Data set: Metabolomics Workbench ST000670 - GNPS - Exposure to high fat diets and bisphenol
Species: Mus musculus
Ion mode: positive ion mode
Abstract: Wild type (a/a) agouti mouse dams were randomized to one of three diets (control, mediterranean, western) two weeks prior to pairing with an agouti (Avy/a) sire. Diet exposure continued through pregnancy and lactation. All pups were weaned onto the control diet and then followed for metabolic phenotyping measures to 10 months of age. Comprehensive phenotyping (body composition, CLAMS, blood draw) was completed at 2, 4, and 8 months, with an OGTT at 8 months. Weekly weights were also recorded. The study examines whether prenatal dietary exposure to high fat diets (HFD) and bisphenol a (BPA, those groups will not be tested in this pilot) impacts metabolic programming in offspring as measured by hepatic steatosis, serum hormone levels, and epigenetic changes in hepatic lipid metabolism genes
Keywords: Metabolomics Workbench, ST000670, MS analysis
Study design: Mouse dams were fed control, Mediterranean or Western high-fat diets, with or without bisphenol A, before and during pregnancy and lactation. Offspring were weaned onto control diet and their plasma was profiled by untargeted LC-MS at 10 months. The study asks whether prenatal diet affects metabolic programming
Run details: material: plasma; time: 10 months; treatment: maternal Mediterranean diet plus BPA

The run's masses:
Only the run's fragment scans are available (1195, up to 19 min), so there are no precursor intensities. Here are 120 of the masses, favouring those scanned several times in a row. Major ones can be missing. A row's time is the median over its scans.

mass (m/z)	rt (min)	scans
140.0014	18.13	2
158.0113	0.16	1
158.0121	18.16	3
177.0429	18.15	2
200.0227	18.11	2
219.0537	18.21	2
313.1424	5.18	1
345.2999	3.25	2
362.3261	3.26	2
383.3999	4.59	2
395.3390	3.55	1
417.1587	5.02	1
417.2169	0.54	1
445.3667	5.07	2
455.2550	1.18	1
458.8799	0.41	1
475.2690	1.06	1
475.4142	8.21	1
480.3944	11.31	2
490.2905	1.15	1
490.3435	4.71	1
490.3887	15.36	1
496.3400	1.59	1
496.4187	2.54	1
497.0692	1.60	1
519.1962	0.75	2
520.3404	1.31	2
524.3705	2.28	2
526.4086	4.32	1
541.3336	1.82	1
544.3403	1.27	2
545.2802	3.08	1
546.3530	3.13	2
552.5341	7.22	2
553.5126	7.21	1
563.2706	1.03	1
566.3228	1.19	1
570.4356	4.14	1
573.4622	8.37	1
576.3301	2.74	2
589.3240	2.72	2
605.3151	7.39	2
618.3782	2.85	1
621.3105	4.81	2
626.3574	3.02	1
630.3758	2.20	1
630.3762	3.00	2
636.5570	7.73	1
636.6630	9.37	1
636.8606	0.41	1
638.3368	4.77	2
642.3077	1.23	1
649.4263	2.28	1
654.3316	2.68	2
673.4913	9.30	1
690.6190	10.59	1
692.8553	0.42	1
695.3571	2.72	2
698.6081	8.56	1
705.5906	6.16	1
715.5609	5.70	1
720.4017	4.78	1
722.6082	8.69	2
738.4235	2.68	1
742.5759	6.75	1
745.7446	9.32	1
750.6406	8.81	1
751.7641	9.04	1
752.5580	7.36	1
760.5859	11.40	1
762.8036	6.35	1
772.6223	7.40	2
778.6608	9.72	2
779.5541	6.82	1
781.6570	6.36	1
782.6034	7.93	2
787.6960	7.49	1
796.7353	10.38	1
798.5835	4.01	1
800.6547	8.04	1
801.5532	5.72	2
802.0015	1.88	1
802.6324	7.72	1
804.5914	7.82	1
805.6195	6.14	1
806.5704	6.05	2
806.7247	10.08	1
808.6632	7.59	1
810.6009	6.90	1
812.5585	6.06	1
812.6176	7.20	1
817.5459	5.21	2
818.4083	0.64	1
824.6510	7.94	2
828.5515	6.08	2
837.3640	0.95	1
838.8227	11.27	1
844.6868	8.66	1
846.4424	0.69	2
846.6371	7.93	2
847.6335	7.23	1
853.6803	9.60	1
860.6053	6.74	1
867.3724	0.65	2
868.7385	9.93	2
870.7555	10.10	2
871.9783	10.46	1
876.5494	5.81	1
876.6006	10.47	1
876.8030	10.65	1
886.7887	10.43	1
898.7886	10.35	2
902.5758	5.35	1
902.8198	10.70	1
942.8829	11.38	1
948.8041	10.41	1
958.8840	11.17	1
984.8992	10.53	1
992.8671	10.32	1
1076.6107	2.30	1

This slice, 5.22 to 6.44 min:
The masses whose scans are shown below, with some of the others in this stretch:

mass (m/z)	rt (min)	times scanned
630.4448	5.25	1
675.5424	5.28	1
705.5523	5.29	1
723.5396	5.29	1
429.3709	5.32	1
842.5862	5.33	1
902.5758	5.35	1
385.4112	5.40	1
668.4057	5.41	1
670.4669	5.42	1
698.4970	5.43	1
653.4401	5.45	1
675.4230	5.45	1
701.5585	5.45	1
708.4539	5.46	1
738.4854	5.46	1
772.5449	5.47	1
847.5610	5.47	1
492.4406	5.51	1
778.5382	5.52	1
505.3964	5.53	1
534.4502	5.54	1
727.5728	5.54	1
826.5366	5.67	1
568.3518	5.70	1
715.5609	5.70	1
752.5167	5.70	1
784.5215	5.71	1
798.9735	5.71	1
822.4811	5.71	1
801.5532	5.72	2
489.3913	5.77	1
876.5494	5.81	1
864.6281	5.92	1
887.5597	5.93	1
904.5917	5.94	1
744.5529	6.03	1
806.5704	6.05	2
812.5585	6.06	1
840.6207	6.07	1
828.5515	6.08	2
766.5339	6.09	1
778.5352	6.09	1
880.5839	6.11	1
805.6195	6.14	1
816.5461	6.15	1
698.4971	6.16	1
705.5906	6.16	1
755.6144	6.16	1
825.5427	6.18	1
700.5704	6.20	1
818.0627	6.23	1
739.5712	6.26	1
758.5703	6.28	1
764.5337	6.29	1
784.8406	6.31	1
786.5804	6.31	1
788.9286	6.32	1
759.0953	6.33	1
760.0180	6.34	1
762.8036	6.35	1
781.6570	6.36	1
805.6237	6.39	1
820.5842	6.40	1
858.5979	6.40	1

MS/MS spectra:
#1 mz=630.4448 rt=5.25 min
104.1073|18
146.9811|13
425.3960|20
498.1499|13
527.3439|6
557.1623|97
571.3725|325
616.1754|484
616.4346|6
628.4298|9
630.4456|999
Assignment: Best ion formula, uncertain: C32H66NNaO7P+. A better scan would help confirm this.

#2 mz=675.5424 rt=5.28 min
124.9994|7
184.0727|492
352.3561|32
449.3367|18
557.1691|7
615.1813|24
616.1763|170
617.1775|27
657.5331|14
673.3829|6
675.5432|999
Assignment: sphingomyelin; SM 32:1;O2; C37H75N2O6P; [M+H]+. Sum composition; the individual chains are not resolved.
Assigned peaks:
675.5432 C37H76N2O6P+ precursor
352.3561 C23H46NO+
184.0727 C5H15NO4P+

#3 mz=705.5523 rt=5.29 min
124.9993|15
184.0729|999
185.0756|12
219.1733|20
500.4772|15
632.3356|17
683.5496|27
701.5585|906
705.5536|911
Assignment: Ion C38H78N2O7P+, likely [M+H]+ of C38H77N2O7P; structure open. Confidence 0.80.
Assigned peaks:
705.5536 C38H78N2O7P+ precursor
184.0729 C5H15NO4P+

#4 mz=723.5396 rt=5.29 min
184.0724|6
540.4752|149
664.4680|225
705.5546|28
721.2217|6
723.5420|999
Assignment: Ion C39H77N2NaO6P+, likely [M+Na]+ of C39H77N2O6P; structure open. Confidence 0.84. Likely class: Sphingolipids.
Assigned peaks:
723.5420 C39H77N2NaO6P+ precursor
664.4680 C36H68NNaO6P+

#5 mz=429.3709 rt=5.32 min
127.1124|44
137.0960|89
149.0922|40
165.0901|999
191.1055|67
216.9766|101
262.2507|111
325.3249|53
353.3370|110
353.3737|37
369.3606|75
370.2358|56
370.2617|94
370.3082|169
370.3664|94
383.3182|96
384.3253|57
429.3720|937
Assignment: Tentative formulas, best first: C29H49O2+, score 0.34.

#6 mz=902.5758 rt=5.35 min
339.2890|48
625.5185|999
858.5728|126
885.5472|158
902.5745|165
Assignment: Ion C47H85NO13P+, likely [M+NH4]+ of C47H81O13P; structure open. Confidence 1.00. Likely class: Glycerophospholipids.
Assigned peaks:
902.5745 C47H85NO13P+ precursor
885.5472 C47H82O13P+
339.2890 C21H39O3+

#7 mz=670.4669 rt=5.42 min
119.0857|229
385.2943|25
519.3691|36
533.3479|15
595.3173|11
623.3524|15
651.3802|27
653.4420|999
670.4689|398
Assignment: Ion C40H64NO7+, likely [M+NH4]+ of C40H60O7; structure open. Confidence 0.78.
Assigned peaks:
670.4689 C40H64NO7+ precursor
653.4420 C40H61O7+
119.0857 C9H11+

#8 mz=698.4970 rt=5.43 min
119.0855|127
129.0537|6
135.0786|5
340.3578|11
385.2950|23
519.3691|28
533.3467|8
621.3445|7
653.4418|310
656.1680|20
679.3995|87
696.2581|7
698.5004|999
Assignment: Mass differences fit C2H7N to 653.4418. Low-mass fragments fit 119.0855 C9H11+. Tentative formulas, best first: C42H68NO7+, score 0.16.

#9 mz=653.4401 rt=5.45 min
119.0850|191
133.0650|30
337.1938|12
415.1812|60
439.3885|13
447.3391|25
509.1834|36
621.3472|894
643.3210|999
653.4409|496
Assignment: Elutes with scan 7, and the two masses fit one molecule, C40H60O7, as [M+NH4]+ there and [M+H]+ here. That would make the ion C40H61O7+.

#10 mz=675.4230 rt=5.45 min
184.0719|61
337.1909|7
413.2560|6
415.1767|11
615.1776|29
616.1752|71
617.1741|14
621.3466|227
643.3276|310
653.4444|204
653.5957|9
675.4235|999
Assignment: Elutes with scan 7, and together they fit one molecule, C40H60O7, as [M+NH4]+ there and [M+Na]+ here. That would make the ion C40H60NaO7+.

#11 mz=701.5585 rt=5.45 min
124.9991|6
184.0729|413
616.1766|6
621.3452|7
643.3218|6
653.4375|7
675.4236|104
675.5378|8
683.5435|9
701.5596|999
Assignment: [M+H]+ of SM 34:2;O2, C39H77N2O6P (rule-based lipid annotation). Only the total of carbons and double bonds is known.
Assigned peaks:
701.5596 C39H78N2O6P+ precursor
184.0729 C5H15NO4P+

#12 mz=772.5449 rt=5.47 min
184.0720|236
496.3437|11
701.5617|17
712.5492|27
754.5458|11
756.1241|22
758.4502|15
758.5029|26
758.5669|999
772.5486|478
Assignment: Best ion formula, uncertain: C42H79NO9P+. A better scan would help confirm this. Much of the strong signal is not assigned to this ion.

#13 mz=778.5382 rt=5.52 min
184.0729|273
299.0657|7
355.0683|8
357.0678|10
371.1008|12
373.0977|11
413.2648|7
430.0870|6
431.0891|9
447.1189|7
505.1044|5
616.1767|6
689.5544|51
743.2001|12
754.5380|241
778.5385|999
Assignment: phosphatidylcholine; PC 36:6; C44H76NO8P; [M+H]+.
Assigned peaks:
778.5385 C44H77NO8P+ precursor
689.5544 C42H76NO4P+•
184.0729 C5H15NO4P+

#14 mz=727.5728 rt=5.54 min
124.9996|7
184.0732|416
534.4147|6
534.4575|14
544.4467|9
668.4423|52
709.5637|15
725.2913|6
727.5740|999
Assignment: [M+H]+ of SM 36:3;O2, C41H79N2O6P (rule-based lipid annotation).
Assigned peaks:
727.5740 C41H80N2O6P+ precursor
184.0732 C5H15NO4P+

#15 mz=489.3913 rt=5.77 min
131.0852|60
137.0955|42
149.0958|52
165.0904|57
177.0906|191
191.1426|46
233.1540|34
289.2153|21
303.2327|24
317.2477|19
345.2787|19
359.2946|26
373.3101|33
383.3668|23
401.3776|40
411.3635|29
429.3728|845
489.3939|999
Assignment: Ion formula C31H53O4+; adduct and structure open. Confidence 0.98.
Assigned peaks:
489.3939 C31H53O4+ precursor
429.3728 C29H49O2+
401.3776 C28H49O+
233.1540 C15H21O2+
191.1426 C13H19O+
177.0906 C11H13O2+
165.0904 C10H13O2+
149.0958 C10H13O+
137.0955 C9H13O+
131.0852 C10H11+

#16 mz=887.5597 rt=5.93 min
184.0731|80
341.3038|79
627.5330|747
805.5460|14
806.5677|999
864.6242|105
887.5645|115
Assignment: Best ion formula, uncertain: C47H84O13P+. A better scan would help confirm this.

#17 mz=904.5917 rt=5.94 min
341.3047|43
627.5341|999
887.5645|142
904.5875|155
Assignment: Ion C47H87NO13P+, likely [M+NH4]+ of C47H83O13P; structure open. Confidence 0.99. Likely class: Glycerophospholipids.
Assigned peaks:
904.5875 C47H87NO13P+ precursor
887.5645 C47H84O13P+
627.5341 C41H71O4+
341.3047 C21H41O3+

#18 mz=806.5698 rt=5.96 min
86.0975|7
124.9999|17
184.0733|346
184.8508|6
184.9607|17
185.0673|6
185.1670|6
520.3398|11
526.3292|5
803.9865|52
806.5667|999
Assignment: phosphatidylcholine; PC 38:6; C46H80NO8P; [M+H]+.
Assigned peaks:
806.5667 C46H81NO8P+ precursor
184.0733 C5H15NO4P+
124.9999 C2H6O4P+

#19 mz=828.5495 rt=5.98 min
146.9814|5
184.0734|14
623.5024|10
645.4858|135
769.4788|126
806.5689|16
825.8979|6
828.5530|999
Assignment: Comes out with scan 18, and the two masses fit one molecule, C46H80NO8P, as [M+H]+ there and [M+Na]+ here. So this ion is probably C46H80NNaO8P+.
Assigned peaks:
828.5530 C46H80NNaO8P+ precursor
769.4788 C43H71NaO8P+

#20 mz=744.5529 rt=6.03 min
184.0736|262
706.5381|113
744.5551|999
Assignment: Best ion formula, uncertain: C41H79NO8P+.
Assigned peaks:
744.5551 C41H79NO8P+ precursor
706.5381 C38H77NO8P+
184.0736 C5H15NO4P+

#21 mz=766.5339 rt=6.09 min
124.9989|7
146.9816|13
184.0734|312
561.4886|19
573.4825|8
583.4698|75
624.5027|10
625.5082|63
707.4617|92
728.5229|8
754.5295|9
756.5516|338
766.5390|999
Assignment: Best ion formula, uncertain: C41H78NNaO8P+. Confidence 0.80. Likely class: Glycerophospholipids.
Assigned peaks:
766.5390 C41H78NNaO8P+ precursor
707.4617 C38H69NaO8P+

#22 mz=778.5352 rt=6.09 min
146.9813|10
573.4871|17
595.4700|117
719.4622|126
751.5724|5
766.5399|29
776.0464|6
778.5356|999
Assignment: Best ion formula, uncertain: C42H78NNaO8P+. Confidence 0.51.
Assigned peaks:
778.5356 C42H78NNaO8P+ precursor
719.4622 C39H69NaO8P+
146.9813 C2H5NaO4P+

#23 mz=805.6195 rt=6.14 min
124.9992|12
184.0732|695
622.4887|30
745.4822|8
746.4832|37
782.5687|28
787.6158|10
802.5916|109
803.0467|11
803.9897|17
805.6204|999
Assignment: Ion C47H86N2O6P+, likely [M+H]+ of C47H85N2O6P; structure open. A better scan would help confirm this. Confidence 0.80.
Assigned peaks:
805.6204 C47H86N2O6P+ precursor
184.0732 C5H15NO4P+

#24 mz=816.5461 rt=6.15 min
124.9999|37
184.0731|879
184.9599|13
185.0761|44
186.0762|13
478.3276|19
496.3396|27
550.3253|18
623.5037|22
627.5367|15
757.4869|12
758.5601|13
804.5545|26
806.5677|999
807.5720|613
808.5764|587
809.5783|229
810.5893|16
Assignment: Best ion formula, uncertain: C45H80NNaO8P+. This ion alone may not settle the call. Much of the strong signal is not assigned to this ion.

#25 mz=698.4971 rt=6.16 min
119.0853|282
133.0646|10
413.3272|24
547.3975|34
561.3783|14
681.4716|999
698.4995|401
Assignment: Best ion formula, uncertain: C42H68NO7+. Confidence 0.58.
Assigned peaks:
698.4995 C42H68NO7+ precursor
681.4716 C42H65O7+
119.0853 C9H11+
Ranked candidates for C42H64O7 [M+NH4]+:
0.14 CCCCCCCCCCCCCCCCCC(=O)OCC(O)C1OC(c2ccc(C)c(C)c2)OC2COC(c3ccc(C)c(C)c3)OC21
0.86 none of these

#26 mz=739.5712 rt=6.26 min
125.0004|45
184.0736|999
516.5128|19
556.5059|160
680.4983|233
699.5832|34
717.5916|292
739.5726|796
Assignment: Best ion formula, uncertain: C40H81N2NaO6P+. Confidence 0.79.
Assigned peaks:
739.5726 C40H81N2NaO6P+ precursor
680.4983 C37H72NNaO6P+

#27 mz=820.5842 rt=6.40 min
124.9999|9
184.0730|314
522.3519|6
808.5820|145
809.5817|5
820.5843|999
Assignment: Ion formula C47H83NO8P+; adduct and structure open. Confidence 0.91. Likely class: Glycerophospholipids.
Assigned peaks:
820.5843 C47H83NO8P+ precursor
184.0730 C5H15NO4P+

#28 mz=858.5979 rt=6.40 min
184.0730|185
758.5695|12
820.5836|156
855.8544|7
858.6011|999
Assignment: Best ion formula, uncertain: C50H85NO8P+. A better scan would help confirm this. Confidence 0.57.
Assigned peaks:
858.6011 C50H85NO8P+ precursor
820.5836 C47H83NO8P+
184.0730 C5H15NO4P+

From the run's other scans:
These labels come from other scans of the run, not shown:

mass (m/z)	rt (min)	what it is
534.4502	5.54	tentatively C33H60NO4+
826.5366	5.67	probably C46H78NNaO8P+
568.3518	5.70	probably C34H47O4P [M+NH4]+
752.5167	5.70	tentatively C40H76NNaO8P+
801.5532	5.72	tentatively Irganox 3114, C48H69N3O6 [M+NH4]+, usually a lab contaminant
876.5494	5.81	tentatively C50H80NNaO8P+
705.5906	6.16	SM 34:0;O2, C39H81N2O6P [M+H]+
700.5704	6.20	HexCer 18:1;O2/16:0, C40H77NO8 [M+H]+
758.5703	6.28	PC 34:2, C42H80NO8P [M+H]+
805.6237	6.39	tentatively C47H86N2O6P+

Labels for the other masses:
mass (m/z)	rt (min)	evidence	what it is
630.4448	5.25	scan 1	tentatively C32H66NNaO7P+
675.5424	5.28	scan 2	SM 32:1;O2, C37H75N2O6P [M+H]+
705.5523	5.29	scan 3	probably C38H77N2O7P [M+H]+
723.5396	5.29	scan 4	probably C39H77N2O6P [M+Na]+
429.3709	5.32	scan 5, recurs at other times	not assigned (perhaps background, or a peak's tail)
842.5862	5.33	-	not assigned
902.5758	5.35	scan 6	probably C47H81O13P [M+NH4]+
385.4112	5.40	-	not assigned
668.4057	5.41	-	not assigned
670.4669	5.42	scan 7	probably C40H60O7 [M+NH4]+
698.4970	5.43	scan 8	not assigned
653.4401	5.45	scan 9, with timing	probably [M+H]+ of the molecule that gives 670.4669 (C40H60O7)
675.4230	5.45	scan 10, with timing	probably [M+Na]+ of the molecule that gives 670.4669 (C40H60O7)
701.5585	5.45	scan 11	SM 34:2;O2, C39H77N2O6P [M+H]+
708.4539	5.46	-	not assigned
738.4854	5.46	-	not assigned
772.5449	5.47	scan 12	tentatively C42H79NO9P+ (the spectrum may be mixed)
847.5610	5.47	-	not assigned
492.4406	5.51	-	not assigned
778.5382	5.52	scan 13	PC 36:6, C44H76NO8P [M+H]+
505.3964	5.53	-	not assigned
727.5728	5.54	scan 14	SM 36:3;O2, C41H79N2O6P [M+H]+
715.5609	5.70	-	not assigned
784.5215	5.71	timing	probably [M+H]+ of the molecule that gives 801.5532 (tentatively Irganox 3114), usually a lab contaminant
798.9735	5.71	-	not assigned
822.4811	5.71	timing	probably [M+K]+ of the molecule that gives 801.5532 (tentatively Irganox 3114), usually a lab contaminant
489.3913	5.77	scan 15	C31H53O4+
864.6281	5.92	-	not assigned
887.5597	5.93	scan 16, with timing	probably [M+H]+ of the molecule that gives 904.5917 (C47H83O13P)
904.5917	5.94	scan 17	probably C47H83O13P [M+NH4]+
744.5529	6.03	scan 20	tentatively C41H79NO8P+
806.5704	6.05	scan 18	PC 38:6, C46H80NO8P [M+H]+
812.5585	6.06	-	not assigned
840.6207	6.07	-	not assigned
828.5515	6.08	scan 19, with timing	probably [M+Na]+ of the molecule that gives 806.5704 (PC 38:6)
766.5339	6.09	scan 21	tentatively C41H78NNaO8P+
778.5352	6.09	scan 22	tentatively C42H78NNaO8P+
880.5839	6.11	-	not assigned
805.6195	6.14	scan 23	probably C47H85N2O6P [M+H]+
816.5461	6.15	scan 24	tentatively C45H80NNaO8P+ (the spectrum may be mixed)
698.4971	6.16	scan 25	tentatively C42H68NO7+
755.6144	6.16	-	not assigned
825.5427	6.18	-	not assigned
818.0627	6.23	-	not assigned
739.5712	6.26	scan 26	tentatively C40H81N2NaO6P+
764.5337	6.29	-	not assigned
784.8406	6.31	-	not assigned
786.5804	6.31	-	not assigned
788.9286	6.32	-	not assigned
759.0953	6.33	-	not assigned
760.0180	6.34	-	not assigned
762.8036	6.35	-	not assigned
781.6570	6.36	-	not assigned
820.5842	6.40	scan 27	C47H83NO8P+
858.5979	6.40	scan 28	tentatively C50H85NO8P+

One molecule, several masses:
- At 5.42 min, 3 masses probably come from one molecule, C40H60O7: 670.4669 [M+NH4]+, 653.4401 [M+H]+ and 675.4230 [M+Na]+.
- At 5.72 min, 3 masses probably come from one molecule, tentatively Irganox 3114 (C48H69N3O6), usually a lab contaminant: 801.5532 [M+NH4]+, 784.5215 [M+H]+ and 822.4811 [M+K]+.
- At 5.94 min, 2 masses probably come from one molecule, C47H83O13P: 904.5917 [M+NH4]+ and 887.5597 [M+H]+.
- At 6.05 min, 2 masses probably come from one molecule, PC 38:6 (C46H80NO8P): 806.5704 [M+H]+ and 828.5515 [M+Na]+.